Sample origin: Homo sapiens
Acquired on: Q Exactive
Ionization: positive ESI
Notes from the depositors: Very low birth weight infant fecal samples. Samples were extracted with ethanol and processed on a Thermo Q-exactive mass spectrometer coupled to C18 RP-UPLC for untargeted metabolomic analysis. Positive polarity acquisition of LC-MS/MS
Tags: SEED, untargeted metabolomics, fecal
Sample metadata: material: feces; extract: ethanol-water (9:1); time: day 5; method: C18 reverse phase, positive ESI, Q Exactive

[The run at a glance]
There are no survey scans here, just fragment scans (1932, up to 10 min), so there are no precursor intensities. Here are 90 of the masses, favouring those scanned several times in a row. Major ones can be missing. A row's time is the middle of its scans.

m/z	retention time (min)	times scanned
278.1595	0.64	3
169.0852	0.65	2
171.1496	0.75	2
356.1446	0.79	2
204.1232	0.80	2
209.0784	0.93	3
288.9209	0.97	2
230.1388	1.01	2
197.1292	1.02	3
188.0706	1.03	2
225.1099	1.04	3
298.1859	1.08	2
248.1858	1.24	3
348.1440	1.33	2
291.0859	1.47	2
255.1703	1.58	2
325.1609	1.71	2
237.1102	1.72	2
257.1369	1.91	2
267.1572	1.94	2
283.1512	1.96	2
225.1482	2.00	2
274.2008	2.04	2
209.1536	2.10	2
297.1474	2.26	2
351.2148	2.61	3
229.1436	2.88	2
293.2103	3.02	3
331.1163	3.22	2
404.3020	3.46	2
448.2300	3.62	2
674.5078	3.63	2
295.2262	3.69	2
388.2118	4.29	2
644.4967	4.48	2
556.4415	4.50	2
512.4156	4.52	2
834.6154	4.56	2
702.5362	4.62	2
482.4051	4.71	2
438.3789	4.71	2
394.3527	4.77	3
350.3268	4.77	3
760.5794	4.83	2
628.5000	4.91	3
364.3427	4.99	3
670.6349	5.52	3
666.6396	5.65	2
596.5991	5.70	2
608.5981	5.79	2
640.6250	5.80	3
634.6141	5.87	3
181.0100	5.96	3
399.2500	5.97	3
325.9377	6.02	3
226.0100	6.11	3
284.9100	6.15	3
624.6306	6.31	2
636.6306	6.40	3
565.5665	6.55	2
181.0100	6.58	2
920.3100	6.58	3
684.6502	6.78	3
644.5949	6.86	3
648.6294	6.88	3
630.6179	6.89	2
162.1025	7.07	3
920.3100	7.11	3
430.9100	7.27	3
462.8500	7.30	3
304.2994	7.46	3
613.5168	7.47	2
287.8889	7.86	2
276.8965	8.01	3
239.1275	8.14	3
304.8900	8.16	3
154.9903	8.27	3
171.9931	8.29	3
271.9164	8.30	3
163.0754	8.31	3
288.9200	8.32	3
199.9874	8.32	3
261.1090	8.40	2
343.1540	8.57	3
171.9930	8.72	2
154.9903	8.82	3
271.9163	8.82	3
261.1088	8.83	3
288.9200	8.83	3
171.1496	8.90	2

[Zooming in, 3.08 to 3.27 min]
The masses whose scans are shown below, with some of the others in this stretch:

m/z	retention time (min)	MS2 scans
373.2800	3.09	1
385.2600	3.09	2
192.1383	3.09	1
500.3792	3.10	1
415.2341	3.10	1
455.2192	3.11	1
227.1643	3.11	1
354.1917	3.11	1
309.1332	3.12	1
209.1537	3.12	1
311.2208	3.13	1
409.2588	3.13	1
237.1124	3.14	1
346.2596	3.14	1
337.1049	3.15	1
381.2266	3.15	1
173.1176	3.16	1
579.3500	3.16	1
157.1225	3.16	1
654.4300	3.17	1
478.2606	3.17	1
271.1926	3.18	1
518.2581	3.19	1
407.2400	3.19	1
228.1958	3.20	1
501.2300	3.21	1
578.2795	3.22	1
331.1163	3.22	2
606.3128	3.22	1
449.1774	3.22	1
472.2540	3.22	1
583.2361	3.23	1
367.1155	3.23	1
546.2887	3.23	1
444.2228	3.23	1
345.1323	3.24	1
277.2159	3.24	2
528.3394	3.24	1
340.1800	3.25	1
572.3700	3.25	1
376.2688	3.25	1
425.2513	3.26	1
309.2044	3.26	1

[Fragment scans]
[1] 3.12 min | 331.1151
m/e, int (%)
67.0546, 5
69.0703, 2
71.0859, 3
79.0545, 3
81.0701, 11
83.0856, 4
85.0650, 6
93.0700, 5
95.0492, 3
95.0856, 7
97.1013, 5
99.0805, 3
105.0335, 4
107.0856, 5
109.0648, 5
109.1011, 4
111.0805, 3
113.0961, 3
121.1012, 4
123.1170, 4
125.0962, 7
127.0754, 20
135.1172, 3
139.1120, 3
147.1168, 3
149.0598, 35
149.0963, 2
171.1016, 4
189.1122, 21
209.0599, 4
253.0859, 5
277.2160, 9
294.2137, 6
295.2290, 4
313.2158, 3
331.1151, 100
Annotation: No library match. Formula candidates: C11H24O9P+ 0.24; C16H18F3O4+ 0.14; C16H20NaO6+ 0.11. By mass alone: 107.0856 C8H11+, 97.1013 C7H13+, 95.0856 C7H11+, 81.0701 C6H9+, 67.0546 C5H7+.

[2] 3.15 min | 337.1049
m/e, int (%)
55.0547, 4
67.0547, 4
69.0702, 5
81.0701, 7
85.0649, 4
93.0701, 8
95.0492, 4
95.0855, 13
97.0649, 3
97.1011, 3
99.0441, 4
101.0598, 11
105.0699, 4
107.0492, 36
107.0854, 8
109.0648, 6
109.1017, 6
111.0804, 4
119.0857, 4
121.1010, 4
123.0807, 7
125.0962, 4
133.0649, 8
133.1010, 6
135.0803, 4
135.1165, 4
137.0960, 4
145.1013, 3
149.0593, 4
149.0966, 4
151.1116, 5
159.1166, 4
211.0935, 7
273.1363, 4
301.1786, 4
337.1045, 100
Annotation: Fragment formulas: 107.0492 C7H7O+, 101.0598 C5H9O2+, 95.0855 C7H11+. C18H18NaO5+; most likely C18H18O5 as [M+Na]+. No structure assigned. (p = 0.80)

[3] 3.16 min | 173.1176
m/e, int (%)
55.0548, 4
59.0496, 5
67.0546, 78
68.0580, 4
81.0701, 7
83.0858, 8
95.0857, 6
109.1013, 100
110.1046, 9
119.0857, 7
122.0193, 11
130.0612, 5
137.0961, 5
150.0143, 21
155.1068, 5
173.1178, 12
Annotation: Peaks explained: 109.1013 C8H13+, 67.0546 C5H7+. Ion formula C9H17O3+; adduct and structure open. (p = 1.00)

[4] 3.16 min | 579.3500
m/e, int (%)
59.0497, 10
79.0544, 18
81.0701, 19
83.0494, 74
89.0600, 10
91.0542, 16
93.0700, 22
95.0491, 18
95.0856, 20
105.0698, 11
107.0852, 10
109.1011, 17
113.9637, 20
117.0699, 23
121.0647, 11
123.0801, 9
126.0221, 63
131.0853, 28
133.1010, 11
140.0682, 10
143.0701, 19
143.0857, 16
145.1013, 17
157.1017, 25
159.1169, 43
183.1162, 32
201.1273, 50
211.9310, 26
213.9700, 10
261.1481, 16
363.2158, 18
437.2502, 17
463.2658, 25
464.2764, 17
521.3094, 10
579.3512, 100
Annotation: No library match. No formula scored well. By mass alone: 159.1169 C12H15+, 157.1017 C12H13+, 131.0853 C10H11+, 117.0699 C9H9+, 93.0700 C7H9+.

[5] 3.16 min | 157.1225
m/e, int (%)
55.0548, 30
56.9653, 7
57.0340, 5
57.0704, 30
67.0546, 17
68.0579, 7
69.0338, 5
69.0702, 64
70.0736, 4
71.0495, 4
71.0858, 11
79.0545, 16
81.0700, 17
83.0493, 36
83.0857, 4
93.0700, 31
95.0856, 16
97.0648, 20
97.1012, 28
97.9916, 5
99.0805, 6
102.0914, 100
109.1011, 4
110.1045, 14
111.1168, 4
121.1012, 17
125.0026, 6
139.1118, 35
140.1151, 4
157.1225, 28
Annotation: Assigned ions: 83.0493 C5H7O+, 69.0702 C5H9+. C9H17O2+; most likely C9H16O2 as [M+H]+. No structure assigned. (p = 0.96)

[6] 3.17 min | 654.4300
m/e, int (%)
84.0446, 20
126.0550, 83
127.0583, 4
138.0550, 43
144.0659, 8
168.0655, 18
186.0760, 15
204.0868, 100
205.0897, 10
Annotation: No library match. Formula candidates: C32H65NO10P+ 0.09. By mass alone: 144.0659 C6H10NO3+, 84.0446 C4H6NO+.

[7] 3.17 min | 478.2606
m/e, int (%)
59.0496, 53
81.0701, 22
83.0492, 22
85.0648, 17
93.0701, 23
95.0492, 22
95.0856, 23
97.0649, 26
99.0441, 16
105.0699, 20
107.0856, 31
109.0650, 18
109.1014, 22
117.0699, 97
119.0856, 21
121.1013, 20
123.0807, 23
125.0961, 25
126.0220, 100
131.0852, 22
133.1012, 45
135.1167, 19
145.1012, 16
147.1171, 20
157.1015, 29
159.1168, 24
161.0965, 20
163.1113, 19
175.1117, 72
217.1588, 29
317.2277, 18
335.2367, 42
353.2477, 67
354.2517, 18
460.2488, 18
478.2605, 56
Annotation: C26H40NO5S+; most likely C26H39NO5S as [M+H]+. No structure assigned. (p = 0.80). Likely class: Steroids and steroid derivatives. A better scan would help confirm this.
Chance of each structure:
- CC(CCC(=O)NCCS(=O)(=O)O)C1CCC2C3C=CC4=CC(=O)CCC4(C)C3CCC12C as [M+H]+ (in silico) 0.14
- CC(CCC(=O)NCCS(=O)(=O)O)C1CCC2C3C(O)CC4=CC(=O)CCC4(C)C3CCC12C as [M+H-H2O]+ 0.04
- not listed 0.82

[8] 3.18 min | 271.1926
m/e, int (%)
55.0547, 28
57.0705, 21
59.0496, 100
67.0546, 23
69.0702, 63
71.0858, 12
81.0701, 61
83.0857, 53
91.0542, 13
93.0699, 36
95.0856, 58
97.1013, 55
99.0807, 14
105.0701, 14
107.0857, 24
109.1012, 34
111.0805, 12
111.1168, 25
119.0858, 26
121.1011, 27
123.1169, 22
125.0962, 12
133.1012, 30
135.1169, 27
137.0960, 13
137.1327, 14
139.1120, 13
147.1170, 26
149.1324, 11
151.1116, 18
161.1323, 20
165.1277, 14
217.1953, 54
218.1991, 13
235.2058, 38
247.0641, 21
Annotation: Fragment formulas: 95.0856 C7H11+, 81.0701 C6H9+, 69.0702 C5H9+, 59.0496 C3H7O+. C15H27O4+; most likely C15H26O4 as [M+H]+. No structure assigned. (p = 0.90)

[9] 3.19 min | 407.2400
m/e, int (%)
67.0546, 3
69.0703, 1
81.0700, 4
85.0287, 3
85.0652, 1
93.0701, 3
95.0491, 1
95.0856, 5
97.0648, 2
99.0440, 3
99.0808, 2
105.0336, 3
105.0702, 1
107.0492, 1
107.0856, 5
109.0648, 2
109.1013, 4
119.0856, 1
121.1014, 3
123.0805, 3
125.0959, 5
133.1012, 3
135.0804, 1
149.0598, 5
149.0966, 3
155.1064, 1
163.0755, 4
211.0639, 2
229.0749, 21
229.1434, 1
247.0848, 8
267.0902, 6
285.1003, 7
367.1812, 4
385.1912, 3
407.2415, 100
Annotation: Best ion formula, uncertain: C21H36NaO6+. This ion alone may not settle the call. (p = 0.65)

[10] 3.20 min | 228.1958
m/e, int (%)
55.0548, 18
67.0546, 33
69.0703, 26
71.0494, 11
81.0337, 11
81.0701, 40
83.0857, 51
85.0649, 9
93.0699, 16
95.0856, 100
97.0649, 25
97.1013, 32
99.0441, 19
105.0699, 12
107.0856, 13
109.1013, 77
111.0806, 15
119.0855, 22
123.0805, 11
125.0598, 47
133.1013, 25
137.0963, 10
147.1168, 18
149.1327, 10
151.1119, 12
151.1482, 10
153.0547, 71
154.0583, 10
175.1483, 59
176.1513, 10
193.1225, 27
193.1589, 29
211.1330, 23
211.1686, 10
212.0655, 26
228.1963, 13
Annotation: Fragments: 175.1483 C13H19+, 125.0598 C7H9O2+, 109.1013 C8H13+, 95.0856 C7H11+, 83.0857 C6H11+, 81.0701 C6H9+. Ion formula C13H26NO2+; adduct and structure open. (p = 1.00) Likely class: Fatty Acyls.

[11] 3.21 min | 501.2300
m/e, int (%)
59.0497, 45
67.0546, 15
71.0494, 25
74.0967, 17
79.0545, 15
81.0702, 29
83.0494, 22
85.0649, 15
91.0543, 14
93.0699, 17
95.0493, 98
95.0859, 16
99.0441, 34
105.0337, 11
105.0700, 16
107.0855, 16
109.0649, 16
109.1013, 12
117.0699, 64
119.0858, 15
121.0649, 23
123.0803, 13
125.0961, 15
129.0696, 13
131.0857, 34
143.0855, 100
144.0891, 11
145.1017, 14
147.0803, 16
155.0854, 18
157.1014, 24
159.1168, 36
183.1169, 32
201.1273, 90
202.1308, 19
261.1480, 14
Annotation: Best ion formula, uncertain: C24H37O11+. This ion alone may not settle the call. (p = 0.59)

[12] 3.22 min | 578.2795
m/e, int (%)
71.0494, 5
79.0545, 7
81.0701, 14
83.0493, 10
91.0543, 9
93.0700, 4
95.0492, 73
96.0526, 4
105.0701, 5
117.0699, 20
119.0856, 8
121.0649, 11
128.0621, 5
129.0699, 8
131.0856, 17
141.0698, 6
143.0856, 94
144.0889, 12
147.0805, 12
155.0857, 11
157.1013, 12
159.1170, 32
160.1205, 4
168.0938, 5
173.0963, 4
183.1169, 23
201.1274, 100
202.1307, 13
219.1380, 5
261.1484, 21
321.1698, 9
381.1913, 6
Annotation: Assigned product ions: 201.1274 C14H17O+, 143.0856 C11H11+. C26H44NO13+; most likely C26H40O13 as [M+NH4]+. No structure assigned. (p = 0.88)

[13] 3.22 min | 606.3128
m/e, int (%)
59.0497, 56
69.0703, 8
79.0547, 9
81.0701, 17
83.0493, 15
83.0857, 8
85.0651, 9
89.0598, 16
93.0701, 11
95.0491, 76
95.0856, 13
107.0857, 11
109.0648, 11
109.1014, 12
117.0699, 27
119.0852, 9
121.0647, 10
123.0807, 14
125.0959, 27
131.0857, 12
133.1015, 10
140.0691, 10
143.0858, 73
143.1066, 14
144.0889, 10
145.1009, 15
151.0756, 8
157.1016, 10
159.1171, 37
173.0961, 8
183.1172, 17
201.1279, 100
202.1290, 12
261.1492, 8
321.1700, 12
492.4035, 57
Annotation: Assigned ions: 201.1279 C14H17O+, 95.0491 C6H7O+. Best ion formula, uncertain: C28H48NO13+. (p = 0.66)

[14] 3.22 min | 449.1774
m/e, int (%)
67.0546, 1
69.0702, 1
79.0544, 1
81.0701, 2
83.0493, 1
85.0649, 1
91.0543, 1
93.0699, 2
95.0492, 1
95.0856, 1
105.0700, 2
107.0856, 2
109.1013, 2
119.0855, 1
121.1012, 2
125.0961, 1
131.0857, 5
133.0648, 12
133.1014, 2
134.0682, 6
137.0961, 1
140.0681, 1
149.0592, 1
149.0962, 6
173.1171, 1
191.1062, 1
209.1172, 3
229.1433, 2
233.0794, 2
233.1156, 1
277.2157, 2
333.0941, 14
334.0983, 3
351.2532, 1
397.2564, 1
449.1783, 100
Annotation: Best ion formula, uncertain: C21H30NaO9+. This ion alone may not settle the call. (p = 0.70)

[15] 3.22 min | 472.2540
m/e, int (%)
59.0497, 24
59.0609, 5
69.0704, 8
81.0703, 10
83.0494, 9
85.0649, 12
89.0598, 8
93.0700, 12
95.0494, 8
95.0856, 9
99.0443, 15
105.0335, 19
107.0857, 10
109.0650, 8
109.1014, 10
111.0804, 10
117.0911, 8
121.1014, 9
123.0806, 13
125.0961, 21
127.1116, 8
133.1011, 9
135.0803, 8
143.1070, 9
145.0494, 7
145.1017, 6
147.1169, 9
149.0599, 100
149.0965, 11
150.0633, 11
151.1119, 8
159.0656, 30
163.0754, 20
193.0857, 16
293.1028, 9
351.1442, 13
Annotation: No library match. Formula candidates: C23H38NO9+ 0.51. Top candidate: [M+NH4]+ of C23H34O9. Under C23H38NO9+: assigned ions: 163.0754 C10H11O2+, 159.0656 C7H11O4+, 149.0599 C9H9O2+, 125.0961 C8H13O+, 105.0335 C7H5O+, 59.0497 C3H7O+.

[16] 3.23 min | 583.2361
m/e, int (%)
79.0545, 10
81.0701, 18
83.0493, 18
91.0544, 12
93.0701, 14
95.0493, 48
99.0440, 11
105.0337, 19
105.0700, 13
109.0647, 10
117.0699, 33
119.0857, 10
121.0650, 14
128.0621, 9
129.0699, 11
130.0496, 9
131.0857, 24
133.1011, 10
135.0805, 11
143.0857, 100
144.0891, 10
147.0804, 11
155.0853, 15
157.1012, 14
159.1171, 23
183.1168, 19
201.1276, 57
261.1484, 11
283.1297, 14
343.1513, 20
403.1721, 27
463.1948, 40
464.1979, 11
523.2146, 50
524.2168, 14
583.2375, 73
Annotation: Elutes with scan 12, and together they fit one molecule, C26H40O13, as [M+NH4]+ there and [M+Na]+ here. That would make the ion C26H40NaO13+.

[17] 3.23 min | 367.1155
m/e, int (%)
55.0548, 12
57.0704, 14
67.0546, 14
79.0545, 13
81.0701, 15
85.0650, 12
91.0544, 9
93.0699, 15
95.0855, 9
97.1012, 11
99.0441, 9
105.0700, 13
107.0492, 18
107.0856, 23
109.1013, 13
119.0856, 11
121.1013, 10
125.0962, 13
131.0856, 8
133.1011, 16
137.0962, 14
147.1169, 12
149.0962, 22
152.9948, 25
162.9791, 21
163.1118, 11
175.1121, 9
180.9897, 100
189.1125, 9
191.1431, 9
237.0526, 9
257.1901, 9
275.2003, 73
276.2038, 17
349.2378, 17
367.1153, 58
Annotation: Best ion formula, uncertain: C19H20NaO6+. A better scan would help confirm this. (p = 0.59)

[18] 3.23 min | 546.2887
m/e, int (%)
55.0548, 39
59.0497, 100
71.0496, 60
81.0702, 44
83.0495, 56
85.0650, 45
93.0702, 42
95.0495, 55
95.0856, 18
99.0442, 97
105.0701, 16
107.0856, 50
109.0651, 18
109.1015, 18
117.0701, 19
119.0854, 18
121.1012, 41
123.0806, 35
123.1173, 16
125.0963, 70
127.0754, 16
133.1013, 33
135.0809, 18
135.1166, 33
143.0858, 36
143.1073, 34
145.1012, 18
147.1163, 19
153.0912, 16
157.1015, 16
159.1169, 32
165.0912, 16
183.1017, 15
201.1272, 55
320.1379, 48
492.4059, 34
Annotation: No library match. Formula candidates: C26H44NO11+ 0.16. By mass alone: 121.1012 C9H13+, 107.0856 C8H11+, 93.0702 C7H9+, 81.0702 C6H9+, 59.0497 C3H7O+.

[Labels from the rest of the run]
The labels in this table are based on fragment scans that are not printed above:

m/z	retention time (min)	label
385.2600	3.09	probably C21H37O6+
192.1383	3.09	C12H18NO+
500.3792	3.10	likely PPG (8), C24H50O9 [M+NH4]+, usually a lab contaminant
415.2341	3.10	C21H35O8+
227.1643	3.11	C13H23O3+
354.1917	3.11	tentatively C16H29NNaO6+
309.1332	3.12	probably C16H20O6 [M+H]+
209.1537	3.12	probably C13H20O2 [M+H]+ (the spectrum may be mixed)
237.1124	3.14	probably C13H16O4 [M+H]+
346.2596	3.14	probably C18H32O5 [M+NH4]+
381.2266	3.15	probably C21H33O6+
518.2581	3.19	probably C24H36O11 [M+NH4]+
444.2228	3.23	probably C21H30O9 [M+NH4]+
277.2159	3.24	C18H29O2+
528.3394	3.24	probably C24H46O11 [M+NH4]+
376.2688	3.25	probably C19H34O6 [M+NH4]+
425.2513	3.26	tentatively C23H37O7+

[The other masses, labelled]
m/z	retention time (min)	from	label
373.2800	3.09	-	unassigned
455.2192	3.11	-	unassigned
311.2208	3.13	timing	probably [M+H-H2O]+ of the molecule that gives 346.2596 (C18H32O5)
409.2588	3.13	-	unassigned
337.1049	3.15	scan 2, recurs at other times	probably C18H18O5 [M+Na]+ (perhaps background, or a peak's tail)
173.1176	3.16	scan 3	C9H17O3+
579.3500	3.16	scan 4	unassigned
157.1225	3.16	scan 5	probably C9H16O2 [M+H]+
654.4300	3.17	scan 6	unassigned
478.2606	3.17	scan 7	probably C26H39NO5S [M+H]+
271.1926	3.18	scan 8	probably C15H26O4 [M+H]+
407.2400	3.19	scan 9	tentatively C21H36NaO6+
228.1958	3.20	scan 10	C13H26NO2+
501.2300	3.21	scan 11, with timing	probably [M+H]+ of the molecule that gives 518.2581 (C24H36O11)
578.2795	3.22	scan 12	probably C26H40O13 [M+NH4]+
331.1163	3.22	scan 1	unassigned
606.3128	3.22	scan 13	tentatively C28H48NO13+
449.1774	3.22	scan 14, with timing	probably [M+Na]+ of the molecule that gives 444.2228 (C21H30O9)
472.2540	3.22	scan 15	unassigned
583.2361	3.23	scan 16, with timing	probably [M+Na]+ of the molecule that gives 578.2795 (C26H40O13)
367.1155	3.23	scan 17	tentatively C19H20NaO6+
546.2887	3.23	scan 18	unassigned
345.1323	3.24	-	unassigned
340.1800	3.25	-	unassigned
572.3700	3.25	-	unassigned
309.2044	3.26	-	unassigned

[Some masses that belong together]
- At 3.14 min, 2 masses probably come from one molecule, C18H32O5: 346.2596 [M+NH4]+ and 311.2208 [M+H-H2O]+.
- At 3.19 min, 2 masses probably come from one molecule, C24H36O11: 518.2581 [M+NH4]+ and 501.2300 [M+H]+.
- At 3.22 min, 2 masses probably come from one molecule, C26H40O13: 578.2795 [M+NH4]+ and 583.2361 [M+Na]+.
- At 3.23 min, 2 masses probably come from one molecule, C21H30O9: 444.2228 [M+NH4]+ and 449.1774 [M+Na]+.